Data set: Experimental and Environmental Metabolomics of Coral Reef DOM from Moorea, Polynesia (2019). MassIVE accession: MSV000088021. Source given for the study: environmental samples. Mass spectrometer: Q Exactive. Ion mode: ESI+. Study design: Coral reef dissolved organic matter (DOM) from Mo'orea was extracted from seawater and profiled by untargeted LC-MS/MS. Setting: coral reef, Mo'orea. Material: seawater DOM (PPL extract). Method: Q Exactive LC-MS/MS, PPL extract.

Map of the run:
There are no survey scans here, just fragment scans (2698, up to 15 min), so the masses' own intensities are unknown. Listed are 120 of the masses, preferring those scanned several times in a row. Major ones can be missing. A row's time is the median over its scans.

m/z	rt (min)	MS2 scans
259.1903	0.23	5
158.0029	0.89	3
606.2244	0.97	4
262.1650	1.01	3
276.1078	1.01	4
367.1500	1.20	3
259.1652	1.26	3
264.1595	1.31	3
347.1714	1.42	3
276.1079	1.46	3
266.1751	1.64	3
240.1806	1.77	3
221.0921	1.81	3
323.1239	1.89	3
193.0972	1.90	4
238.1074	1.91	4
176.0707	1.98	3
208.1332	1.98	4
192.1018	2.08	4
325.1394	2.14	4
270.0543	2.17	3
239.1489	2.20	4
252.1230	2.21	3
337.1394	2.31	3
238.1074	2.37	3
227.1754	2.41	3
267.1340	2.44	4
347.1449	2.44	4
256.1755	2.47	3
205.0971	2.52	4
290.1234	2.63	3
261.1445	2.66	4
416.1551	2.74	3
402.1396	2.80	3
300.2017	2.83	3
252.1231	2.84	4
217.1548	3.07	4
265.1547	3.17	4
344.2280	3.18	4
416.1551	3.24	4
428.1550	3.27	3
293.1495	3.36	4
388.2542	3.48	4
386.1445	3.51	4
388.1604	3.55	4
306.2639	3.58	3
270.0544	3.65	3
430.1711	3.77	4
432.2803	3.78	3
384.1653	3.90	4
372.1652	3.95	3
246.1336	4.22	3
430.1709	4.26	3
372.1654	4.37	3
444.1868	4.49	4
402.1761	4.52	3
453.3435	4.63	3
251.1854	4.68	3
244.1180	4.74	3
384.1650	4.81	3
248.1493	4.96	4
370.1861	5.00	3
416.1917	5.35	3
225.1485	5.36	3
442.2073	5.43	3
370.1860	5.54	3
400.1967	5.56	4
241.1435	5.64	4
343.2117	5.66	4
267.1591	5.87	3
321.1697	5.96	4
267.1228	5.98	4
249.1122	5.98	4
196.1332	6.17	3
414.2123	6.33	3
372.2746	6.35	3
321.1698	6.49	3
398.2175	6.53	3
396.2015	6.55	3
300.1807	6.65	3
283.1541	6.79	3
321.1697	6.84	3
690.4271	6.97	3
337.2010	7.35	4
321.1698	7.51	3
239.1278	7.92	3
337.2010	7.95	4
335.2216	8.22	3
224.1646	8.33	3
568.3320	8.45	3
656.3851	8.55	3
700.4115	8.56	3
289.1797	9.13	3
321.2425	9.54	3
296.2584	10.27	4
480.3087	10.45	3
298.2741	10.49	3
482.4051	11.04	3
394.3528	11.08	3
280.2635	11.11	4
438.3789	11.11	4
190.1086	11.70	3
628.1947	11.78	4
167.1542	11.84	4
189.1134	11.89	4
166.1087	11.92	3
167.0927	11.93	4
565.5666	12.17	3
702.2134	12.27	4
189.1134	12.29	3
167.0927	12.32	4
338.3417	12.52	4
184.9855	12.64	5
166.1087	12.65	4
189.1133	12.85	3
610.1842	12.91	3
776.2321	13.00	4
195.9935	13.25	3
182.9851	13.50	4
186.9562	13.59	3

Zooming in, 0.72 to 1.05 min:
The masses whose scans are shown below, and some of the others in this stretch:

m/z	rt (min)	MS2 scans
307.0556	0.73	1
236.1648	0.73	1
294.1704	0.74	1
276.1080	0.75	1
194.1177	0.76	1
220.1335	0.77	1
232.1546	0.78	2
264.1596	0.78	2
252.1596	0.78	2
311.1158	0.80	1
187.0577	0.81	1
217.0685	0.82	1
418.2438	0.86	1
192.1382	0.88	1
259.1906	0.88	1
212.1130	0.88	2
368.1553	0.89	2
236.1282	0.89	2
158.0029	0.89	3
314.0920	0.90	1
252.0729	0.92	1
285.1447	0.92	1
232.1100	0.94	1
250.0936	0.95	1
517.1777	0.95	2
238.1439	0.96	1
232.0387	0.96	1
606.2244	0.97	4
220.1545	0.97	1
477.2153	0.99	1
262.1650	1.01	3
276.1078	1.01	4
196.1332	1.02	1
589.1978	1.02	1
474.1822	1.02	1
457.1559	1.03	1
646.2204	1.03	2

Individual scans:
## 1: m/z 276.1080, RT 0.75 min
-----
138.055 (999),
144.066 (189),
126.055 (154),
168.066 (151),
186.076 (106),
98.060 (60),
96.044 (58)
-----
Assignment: Composition C11H18NO7+; not identified further. (p = 1.00). Class: Organooxygen compounds.
Peak assignments:
96.044 C5H6NO+ (loss of C6H12O6)
98.060 C5H8NO+ (loss of C6H10O6)
126.055 C6H8NO2+ (loss of C5H10O5)
138.055 C7H8NO2+ (loss of C4H10O5)
144.066 C6H10NO3+ (loss of C5H8O4)
168.066 C8H10NO3+ (loss of C3H8O4)
186.076 C8H12NO4+ (loss of C3H6O3)

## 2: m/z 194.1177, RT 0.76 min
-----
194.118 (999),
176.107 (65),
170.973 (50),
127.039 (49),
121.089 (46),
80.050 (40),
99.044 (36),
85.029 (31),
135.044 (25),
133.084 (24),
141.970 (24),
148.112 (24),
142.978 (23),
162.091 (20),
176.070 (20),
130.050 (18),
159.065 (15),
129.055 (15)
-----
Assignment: Losses from the precursor: H2O to 176.107, CH4O to 162.091, CH2O2 to 148.112, C3H9N to 135.044. Small ions: 148.112 C10H14N+, 99.044 C5H7O2+, 85.029 C4H5O2+, 80.050 C5H6N+.

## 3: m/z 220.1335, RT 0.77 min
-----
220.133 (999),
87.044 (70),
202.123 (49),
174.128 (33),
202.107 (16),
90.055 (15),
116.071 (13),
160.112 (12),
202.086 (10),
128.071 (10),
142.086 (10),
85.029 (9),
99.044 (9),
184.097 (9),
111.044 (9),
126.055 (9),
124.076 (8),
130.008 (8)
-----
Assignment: Composition C13H18NO2+; not identified further. (p = 0.96).
Peak assignments:
85.029 C4H5O2+ (loss of C9H13N)
87.044 C4H7O2+ (loss of C9H11N)
90.055 C3H8NO2+ (loss of C10H10)
99.044 C5H7O2+ (loss of C8H11N)
111.044 C6H7O2+ (loss of C7H11N)
116.071 C5H10NO2+ (loss of C8H8)
124.076 C7H10NO+ (loss of C6H8O)
126.055 C6H8NO2+ (loss of C7H10)
128.071 C6H10NO2+ (loss of C7H8)
142.086 C7H12NO2+ (loss of C6H6)
160.112 C11H14N+ (loss of C2H4O2)
174.128 C12H16N+ (loss of CH2O2)
202.123 C13H16NO+ (loss of H2O)
220.133 C13H18NO2+ precursor

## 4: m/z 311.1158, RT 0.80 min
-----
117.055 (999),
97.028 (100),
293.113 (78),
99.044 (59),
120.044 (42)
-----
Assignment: Composition C12H23O7S+; not identified further. (p = 0.97).
Peak assignments:
97.028 C5H5O2+
99.044 C5H7O2+
117.055 C5H9O3+ (loss of C7H14O4S)

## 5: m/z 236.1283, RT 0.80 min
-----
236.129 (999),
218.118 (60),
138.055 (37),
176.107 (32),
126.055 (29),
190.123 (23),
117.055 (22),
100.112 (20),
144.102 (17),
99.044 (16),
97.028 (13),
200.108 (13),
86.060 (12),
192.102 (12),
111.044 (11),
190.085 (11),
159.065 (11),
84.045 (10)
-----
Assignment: Composition C13H18NO3+; not identified further. (p = 0.99).
Peak assignments:
84.045 C4H6NO+ (loss of C9H12O2)
86.060 C4H8NO+ (loss of C9H10O2)
97.028 C5H5O2+ (loss of C8H13NO)
99.044 C5H7O2+ (loss of C8H11NO)
100.112 C6H14N+ (loss of C7H4O3)
111.044 C6H7O2+ (loss of C7H11NO)
117.055 C5H9O3+ (loss of C8H9N)
126.055 C6H8NO2+ (loss of C7H10O)
138.055 C7H8NO2+ (loss of C6H10O)
144.102 C7H14NO2+ (loss of C6H4O)
176.107 C11H14NO+ (loss of C2H4O2)
190.123 C12H16NO+ (loss of CH2O2)
192.102 C11H14NO2+ (loss of C2H4O)
200.108 C13H14NO+ (loss of 2 H2O)
218.118 C13H16NO2+ (loss of H2O)
236.129 C13H18NO3+ precursor

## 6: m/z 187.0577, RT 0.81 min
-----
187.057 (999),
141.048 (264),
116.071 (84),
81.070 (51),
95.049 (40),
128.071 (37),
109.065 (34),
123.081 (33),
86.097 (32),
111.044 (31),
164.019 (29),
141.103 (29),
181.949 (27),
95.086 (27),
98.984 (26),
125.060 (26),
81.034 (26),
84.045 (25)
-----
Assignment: Small ions: 84.045 C4H6NO+.

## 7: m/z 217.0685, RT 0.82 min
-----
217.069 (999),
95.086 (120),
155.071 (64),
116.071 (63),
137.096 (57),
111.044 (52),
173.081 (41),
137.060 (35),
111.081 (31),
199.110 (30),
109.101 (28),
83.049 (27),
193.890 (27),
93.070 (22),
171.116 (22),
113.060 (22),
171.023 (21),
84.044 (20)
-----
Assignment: Small ions: 93.070 C7H9+, 84.044 C4H6NO+. Commonly read as 84.044 (glutamate or glutamine fragment), though other structures fit.

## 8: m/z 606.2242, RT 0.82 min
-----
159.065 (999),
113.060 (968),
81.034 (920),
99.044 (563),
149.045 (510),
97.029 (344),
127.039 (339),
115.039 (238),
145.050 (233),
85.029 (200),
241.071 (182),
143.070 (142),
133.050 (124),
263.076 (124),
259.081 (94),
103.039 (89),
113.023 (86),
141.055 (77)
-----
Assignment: Tentative composition C22H40NO18+. (p = 0.89).
Peak assignments:
81.034 C5H5O+
85.029 C4H5O2+
97.029 C5H5O2+
99.044 C5H7O2+
103.039 C4H7O3+
113.023 C5H5O3+
113.060 C6H9O2+
115.039 C5H7O3+
127.039 C6H7O3+
133.050 C5H9O4+
141.055 C7H9O3+
143.070 C7H11O3+
145.050 C6H9O4+
149.045 C5H9O5+
159.065 C7H11O4+
241.071 C11H13O6+
259.081 C11H15O7+
263.076 C10H15O8+

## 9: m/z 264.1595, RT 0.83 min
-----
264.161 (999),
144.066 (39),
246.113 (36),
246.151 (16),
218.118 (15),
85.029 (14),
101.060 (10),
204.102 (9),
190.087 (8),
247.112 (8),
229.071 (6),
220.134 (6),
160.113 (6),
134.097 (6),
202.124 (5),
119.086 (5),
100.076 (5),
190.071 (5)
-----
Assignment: Tentative composition C15H22NO3+. (p = 0.89).
Peak assignments:
85.029 C4H5O2+ (loss of C11H17NO)
100.076 C5H10NO+ (loss of C10H12O2)
101.060 C5H9O2+ (loss of C10H13NO)
119.086 C9H11+ (loss of C6H11NO3)
134.097 C9H12N+ (loss of C6H10O3)
144.066 C6H10NO3+ (loss of C9H12)
160.113 C11H14N+ (loss of C4H8O3)
190.087 C11H12NO2+ (loss of C4H10O)
204.102 C12H14NO2+ (loss of C3H8O)
218.118 C13H16NO2+ (loss of C2H6O)
264.161 C15H22NO3+ precursor

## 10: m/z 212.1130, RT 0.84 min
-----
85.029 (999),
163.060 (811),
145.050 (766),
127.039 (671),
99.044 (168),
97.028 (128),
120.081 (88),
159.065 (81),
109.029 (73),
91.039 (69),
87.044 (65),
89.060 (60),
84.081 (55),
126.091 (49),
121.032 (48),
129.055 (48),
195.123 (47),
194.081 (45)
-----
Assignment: Ion C7H18NO6+, likely [M+NH4]+ of C7H14O6; structure open. (p = 0.97).
Peak assignments:
85.029 C4H5O2+
87.044 C4H7O2+
89.060 C4H9O2+ (loss of C3H9NO4)
91.039 C3H7O3+ (loss of C4H11NO3)
97.028 C5H5O2+
99.044 C5H7O2+
109.029 C6H5O2+
127.039 C6H7O3+
129.055 C6H9O3+
145.050 C6H9O4+
159.065 C7H11O4+ (loss of 2 H2O + NH3)
163.060 C6H11O5+
Chance of each structure for C7H14O6 [M+NH4]+:
Methyl beta-galactoside, COC1OC(CO)C(O)C(O)C1O: 0.50
1-(5-hydroxy-4-methoxy-1,3-dioxan-2-yl)ethane-1,2-diol, COC1OC(C(O)CO)OCC1O: 0.11
none of these: 0.39

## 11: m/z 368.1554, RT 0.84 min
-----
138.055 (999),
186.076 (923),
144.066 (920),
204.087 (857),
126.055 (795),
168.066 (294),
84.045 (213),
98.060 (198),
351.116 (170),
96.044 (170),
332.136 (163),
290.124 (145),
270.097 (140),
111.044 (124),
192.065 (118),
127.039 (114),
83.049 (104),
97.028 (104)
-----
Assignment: Ion C14H26NO10+, likely [M+H]+ of C14H25NO10; structure open. (p = 0.97).
Peak assignments:
83.049 C5H7O+
84.045 C4H6NO+
96.044 C5H6NO+
97.028 C5H5O2+
98.060 C5H8NO+
111.044 C6H7O2+
126.055 C6H8NO2+
127.039 C6H7O3+
138.055 C7H8NO2+
144.066 C6H10NO3+
168.066 C8H10NO3+
186.076 C8H12NO4+ (loss of C6H14O6)
192.065 C10H10NO3+
204.087 C8H14NO5+ (loss of C6H12O5)
270.097 C12H16NO6+
290.124 C12H20NO7+ (loss of C2H6O3)

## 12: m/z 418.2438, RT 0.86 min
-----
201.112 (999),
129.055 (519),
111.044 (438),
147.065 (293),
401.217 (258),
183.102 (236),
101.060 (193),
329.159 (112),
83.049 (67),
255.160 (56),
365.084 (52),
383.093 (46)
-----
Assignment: Composition C20H36NO8+; not identified further. (p = 1.00).
Peak assignments:
83.049 C5H7O+
101.060 C5H9O2+
111.044 C6H7O2+
129.055 C6H9O3+
147.065 C6H11O4+
183.102 C10H15O3+
201.112 C10H17O4+
255.160 C14H23O4+ (loss of C6H13NO4)
329.159 C16H25O7+ (loss of C4H11NO)
401.217 C20H33O8+ (loss of NH3)

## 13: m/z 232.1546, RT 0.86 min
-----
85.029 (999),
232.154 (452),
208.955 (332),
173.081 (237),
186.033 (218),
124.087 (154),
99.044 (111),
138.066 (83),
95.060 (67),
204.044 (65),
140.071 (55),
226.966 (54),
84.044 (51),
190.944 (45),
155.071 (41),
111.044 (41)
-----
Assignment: acylcarnitine; CAR 4:0; C11H21NO4; [M+H]+.
Peak assignments:
84.044 C4H6NO+ (loss of C7H16O3)
85.029 C4H5O2+ (loss of C7H17NO2)
99.044 C5H7O2+ (loss of C6H15NO2)
111.044 C6H7O2+
155.071 C8H11O3+
173.081 C8H13O4+ (loss of C3H9N)
232.154 C11H22NO4+ precursor

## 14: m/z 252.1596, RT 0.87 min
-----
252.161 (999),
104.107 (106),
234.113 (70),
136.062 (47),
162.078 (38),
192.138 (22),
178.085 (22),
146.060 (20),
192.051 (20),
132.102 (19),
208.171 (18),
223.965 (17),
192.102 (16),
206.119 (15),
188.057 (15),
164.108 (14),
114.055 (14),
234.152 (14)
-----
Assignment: Tentative composition C14H22NO3+. This scan alone may not settle the call.

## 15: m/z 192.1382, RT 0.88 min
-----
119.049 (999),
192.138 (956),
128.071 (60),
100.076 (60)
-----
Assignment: Composition C12H18NO+; not identified further. (p = 1.00). Class: Benzene and substituted derivatives.
Peak assignments:
100.076 C5H10NO+ (loss of C7H8)
119.049 C8H7O+ (loss of C4H11N)
192.138 C12H18NO+ precursor

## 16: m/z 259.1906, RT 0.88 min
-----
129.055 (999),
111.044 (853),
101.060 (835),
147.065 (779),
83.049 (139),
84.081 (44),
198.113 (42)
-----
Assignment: [M+H]+ of C14H26O4; probably Mono(2-ethylhexyl) adipate, CCCCC(CC)COC(=O)CCCCC(=O)O or a near isomer. (p = 0.81).
Peak assignments:
83.049 C5H7O+ (loss of C9H20O3)
101.060 C5H9O2+ (loss of C9H18O2)
111.044 C6H7O2+
129.055 C6H9O3+ (loss of C8H18O)
147.065 C6H11O4+ (loss of C8H16)
Chance of each structure for C14H26O4 [M+H]+:
Mono(2-ethylhexyl) adipate, CCCCC(CC)COC(=O)CCCCC(=O)O: 0.20
Diisobutyl adipate, CC(C)COC(=O)CCCCC(=O)OCC(C)C: 0.04
none of these: 0.76

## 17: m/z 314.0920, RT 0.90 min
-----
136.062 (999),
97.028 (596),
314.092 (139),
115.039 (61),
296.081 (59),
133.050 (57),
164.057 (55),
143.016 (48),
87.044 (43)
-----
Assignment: Likely 5'-Deoxy-5'-(methylsulfinyl)adenosine, C[S+]([O-])CC1OC(n2cnc3c(N)ncnc32)C(O)C1O (C11H15N5O4S, [M+H]+). (p = 0.71).
Peak assignments:
87.044 C4H7O2+
97.028 C5H5O2+
115.039 C5H7O3+ (loss of C6H9N5OS)
133.050 C5H9O4+ (loss of C6H7N5S)
136.062 C5H6N5+ protonated adenine
143.016 C6H7O2S+ (loss of C5H9N5O2)
164.057 C6H6N5O+ (loss of C5H10O3S)
296.081 C11H14N5O3S+ (loss of H2O)
314.092 C11H16N5O4S+ precursor
Chance of each structure for C11H15N5O4S [M+H]+:
5'-Deoxy-5'-(methylsulfinyl)adenosine, C[S+]([O-])CC1OC(n2cnc3c(N)ncnc32)C(O)C1O: 0.71
none of these: 0.29

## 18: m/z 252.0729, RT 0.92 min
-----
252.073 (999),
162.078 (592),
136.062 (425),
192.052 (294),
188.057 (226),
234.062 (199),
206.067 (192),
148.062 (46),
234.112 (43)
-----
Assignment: Likely 2-(9H-purin-6-ylamino)butanedioic acid, O=C(O)CC(Nc1ncnc2[nH]cnc12)C(=O)O (C9H9N5O4, [M+H]+). (p = 0.71).
Peak assignments:
136.062 C5H6N5+ protonated adenine
148.062 C6H6N5+ (loss of C3H4O4)
162.078 C7H8N5+ (loss of C2H2O4)
188.057 C8H6N5O+ (loss of CH2O2 + H2O)
192.052 C7H6N5O2+ (piece *C(Nc1ncnc2[nH]cnc12)C(=O)O)
206.067 C8H8N5O2+ (loss of CH2O2)
234.062 C9H8N5O3+ (loss of H2O)
252.073 C9H10N5O4+ precursor
Chance of each structure for C9H9N5O4 [M+H]+:
2-(9H-purin-6-ylamino)butanedioic acid, O=C(O)CC(Nc1ncnc2[nH]cnc12)C(=O)O: 0.71
none of these: 0.29

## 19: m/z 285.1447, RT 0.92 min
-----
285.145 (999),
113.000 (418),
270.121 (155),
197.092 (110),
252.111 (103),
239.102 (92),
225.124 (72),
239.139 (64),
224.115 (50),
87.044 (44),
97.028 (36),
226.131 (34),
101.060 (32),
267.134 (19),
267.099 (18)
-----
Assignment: Tentative composition C13H21N2O5+. (p = 0.61).
Peak assignments:
87.044 C4H7O2+ (loss of C9H14N2O3)
97.028 C5H5O2+ (loss of C8H16N2O3)
101.060 C5H9O2+ (loss of C8H12N2O3)
197.092 C9H13N2O3+ (loss of C4H8O2)
224.115 C11H16N2O3+•
225.124 C11H17N2O3+ (loss of C2H4O2)
239.102 C11H15N2O4+ (loss of C2H6O)
239.139 C12H19N2O3+ (loss of CH2O2)
252.111 C12H16N2O4+•
267.134 C13H19N2O4+ (loss of H2O)
270.121 C12H18N2O5+•
285.145 C13H21N2O5+ precursor
Chance of each structure for C13H20N2O5 [M+H]+:
Palythene, CC=CNC1=C(OC)C(=NCC(=O)O)CC(O)(CO)C1: 0.10
none of these: 0.90

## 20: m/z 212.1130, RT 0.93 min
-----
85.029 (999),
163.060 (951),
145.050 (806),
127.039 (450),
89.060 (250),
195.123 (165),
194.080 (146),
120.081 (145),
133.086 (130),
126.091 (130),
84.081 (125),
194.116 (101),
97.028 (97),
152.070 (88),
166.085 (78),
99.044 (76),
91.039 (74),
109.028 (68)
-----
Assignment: Ion C7H18NO6+, likely [M+NH4]+ of C7H14O6; structure open. (p = 0.93).
Peak assignments:
85.029 C4H5O2+
89.060 C4H9O2+ (loss of C3H9NO4)
91.039 C3H7O3+ (loss of C4H11NO3)
97.028 C5H5O2+
99.044 C5H7O2+
109.028 C6H5O2+
127.039 C6H7O3+
133.086 C6H13O3+ (loss of CH5NO3)
145.050 C6H9O4+
163.060 C6H11O5+

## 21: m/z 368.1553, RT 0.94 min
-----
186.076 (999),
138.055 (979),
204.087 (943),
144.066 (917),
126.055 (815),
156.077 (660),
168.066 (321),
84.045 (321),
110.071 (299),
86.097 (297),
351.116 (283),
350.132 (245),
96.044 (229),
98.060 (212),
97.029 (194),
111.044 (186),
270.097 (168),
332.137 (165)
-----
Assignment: Ion C14H26NO10+, likely [M+H]+ of C14H25NO10; structure open. (p = 0.95).
Peak assignments:
84.045 C4H6NO+
86.097 C5H12N+
96.044 C5H6NO+
97.029 C5H5O2+
98.060 C5H8NO+
111.044 C6H7O2+
126.055 C6H8NO2+
138.055 C7H8NO2+
144.066 C6H10NO3+
168.066 C8H10NO3+
186.076 C8H12NO4+ (loss of C6H14O6)
204.087 C8H14NO5+ (loss of C6H12O5)
270.097 C12H16NO6+

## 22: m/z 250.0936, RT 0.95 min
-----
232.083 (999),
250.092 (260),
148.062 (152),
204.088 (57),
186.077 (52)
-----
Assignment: Ion C10H12N5O3+, likely [M+H]+ of C10H11N5O3; structure open. (p = 0.96).
Peak assignments:
148.062 C6H6N5+ (loss of C4H6O3)
186.077 C9H8N5+ (loss of CH2O2 + H2O)
204.088 C9H10N5O+ (loss of CH2O2)
232.083 C10H10N5O2+ (loss of H2O)
250.092 C10H12N5O3+ precursor
Chance of each structure for C10H11N5O3 [M+H]+:
O=C(O)C(=CCNc1ncnc2nc[nH]c12)CO (in silico): 0.08
8,5'-Cyclo-2'-deoxyadenosine, Nc1ncnc2c1nc1n2C2CC(O)C(O2)C1O: 0.06
none of these: 0.86

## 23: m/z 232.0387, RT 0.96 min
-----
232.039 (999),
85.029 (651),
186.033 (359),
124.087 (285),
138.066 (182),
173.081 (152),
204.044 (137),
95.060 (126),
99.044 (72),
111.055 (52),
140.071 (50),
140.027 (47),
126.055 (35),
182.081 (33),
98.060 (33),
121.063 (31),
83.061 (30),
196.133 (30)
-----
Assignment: Ion C7H10N3O4S+, likely [M+H]+ of C7H9N3O4S; structure open. (p = 0.78).
Peak assignments:
83.061 C4H7N2+ (loss of C3H3NO4S)
85.029 C4H5O2+ (loss of C3H5N3O2S)
95.060 C5H7N2+ (loss of C2H3NO4S)
98.060 C5H8NO+ (loss of C2H2N2O3S)
99.044 C5H7O2+ (loss of C2H3N3O2S)
111.055 C5H7N2O+ (loss of C2H3NO3S)
124.087 C6H10N3+ (loss of CO4S)
126.055 C6H8NO2+ (loss of CH2N2O2S)
138.066 C6H8N3O+ (loss of CH2O3S)
140.027 C5H6N3S+ (loss of C2H4O4)
186.033 C6H8N3O2S+ (loss of CH2O2)
204.044 C6H10N3O3S+ (loss of CO)
232.039 C7H10N3O4S+ precursor

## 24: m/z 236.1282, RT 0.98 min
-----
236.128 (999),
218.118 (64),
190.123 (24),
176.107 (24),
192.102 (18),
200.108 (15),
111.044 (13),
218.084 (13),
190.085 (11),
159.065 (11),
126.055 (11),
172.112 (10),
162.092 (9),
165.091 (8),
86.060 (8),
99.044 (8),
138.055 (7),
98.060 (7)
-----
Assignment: Composition C13H18NO3+; not identified further. (p = 0.99).
Peak assignments:
86.060 C4H8NO+ (loss of C9H10O2)
98.060 C5H8NO+ (loss of C8H10O2)
99.044 C5H7O2+ (loss of C8H11NO)
111.044 C6H7O2+ (loss of C7H11NO)
126.055 C6H8NO2+ (loss of C7H10O)
138.055 C7H8NO2+ (loss of C6H10O)
162.092 C10H12NO+ (loss of C3H6O2)
165.091 C10H13O2+ (loss of C3H5NO)
172.112 C12H14N+ (loss of CH2O2 + H2O)
176.107 C11H14NO+ (loss of C2H4O2)
190.085 C11H12NO2+ (loss of C2H6O)
190.123 C12H16NO+ (loss of CH2O2)
192.102 C11H14NO2+ (loss of C2H4O)
200.108 C13H14NO+ (loss of 2 H2O)
218.118 C13H16NO2+ (loss of H2O)
236.128 C13H18NO3+ precursor

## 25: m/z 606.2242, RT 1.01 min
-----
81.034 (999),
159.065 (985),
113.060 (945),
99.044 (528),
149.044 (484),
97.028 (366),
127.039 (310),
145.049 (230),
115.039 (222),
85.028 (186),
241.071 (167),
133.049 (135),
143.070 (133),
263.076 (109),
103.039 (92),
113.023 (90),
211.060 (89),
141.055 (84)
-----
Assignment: Tentative composition C22H40NO18+. (p = 0.89).
Peak assignments:
81.034 C5H5O+
85.028 C4H5O2+
97.028 C5H5O2+
99.044 C5H7O2+
103.039 C4H7O3+
113.023 C5H5O3+
113.060 C6H9O2+
115.039 C5H7O3+
127.039 C6H7O3+
133.049 C5H9O4+
141.055 C7H9O3+
143.070 C7H11O3+
145.049 C6H9O4+
149.044 C5H9O5+
159.065 C7H11O4+
211.060 C10H11O5+
241.071 C11H13O6+
263.076 C10H15O8+

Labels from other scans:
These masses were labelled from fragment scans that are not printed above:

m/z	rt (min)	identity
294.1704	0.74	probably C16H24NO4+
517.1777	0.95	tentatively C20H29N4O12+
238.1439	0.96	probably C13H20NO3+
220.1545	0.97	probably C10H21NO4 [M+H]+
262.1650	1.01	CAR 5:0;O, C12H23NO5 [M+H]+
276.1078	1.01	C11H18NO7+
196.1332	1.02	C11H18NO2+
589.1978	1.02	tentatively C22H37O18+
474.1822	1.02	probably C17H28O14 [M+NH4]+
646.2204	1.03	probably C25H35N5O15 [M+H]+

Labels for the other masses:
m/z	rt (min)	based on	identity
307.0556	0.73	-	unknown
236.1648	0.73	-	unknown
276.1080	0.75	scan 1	C11H18NO7+
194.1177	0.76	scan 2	unknown
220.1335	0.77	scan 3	C13H18NO2+
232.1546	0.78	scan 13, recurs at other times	CAR 4:0, C11H21NO4 [M+H]+ (perhaps background, or a peak's tail)
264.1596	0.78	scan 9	tentatively C15H22NO3+
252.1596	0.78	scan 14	tentatively C14H22NO3+
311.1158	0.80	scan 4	C12H23O7S+
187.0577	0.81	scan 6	unknown
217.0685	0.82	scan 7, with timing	probably [M+Na]+ of the molecule that gives 212.1130 (C7H14O6)
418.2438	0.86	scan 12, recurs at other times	C20H36NO8+ (perhaps background, or a peak's tail)
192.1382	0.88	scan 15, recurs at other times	C12H18NO+ (perhaps background, or a peak's tail)
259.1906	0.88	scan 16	likely Mono(2-ethylhexyl) adipate or an isomer, C14H26O4 [M+H]+, usually a lab contaminant
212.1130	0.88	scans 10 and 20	probably C7H14O6 [M+NH4]+
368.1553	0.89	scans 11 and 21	probably C14H25NO10 [M+H]+
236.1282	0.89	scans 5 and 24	C13H18NO3+
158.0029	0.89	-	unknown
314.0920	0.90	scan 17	likely 5'-Deoxy-5'-(methylsulfinyl)adenosine, C11H15N5O4S [M+H]+
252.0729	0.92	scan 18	likely 2-(9H-purin-6-ylamino)butanedioic acid, C9H9N5O4 [M+H]+
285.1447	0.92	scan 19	tentatively C13H21N2O5+
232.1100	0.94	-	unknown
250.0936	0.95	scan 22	probably C10H11N5O3 [M+H]+
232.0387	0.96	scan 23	probably C7H9N3O4S [M+H]+
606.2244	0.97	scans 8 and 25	tentatively C22H40NO18+
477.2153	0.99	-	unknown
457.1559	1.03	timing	probably [M+H]+ of the molecule that gives 474.1822 (C17H28O14)

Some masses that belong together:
- At 0.88 min, 2 masses probably come from one molecule, C7H14O6: 212.1130 [M+NH4]+ and 217.0685 [M+Na]+.
- At 1.02 min, 2 masses probably come from one molecule, C17H28O14: 474.1822 [M+NH4]+ and 457.1559 [M+H]+.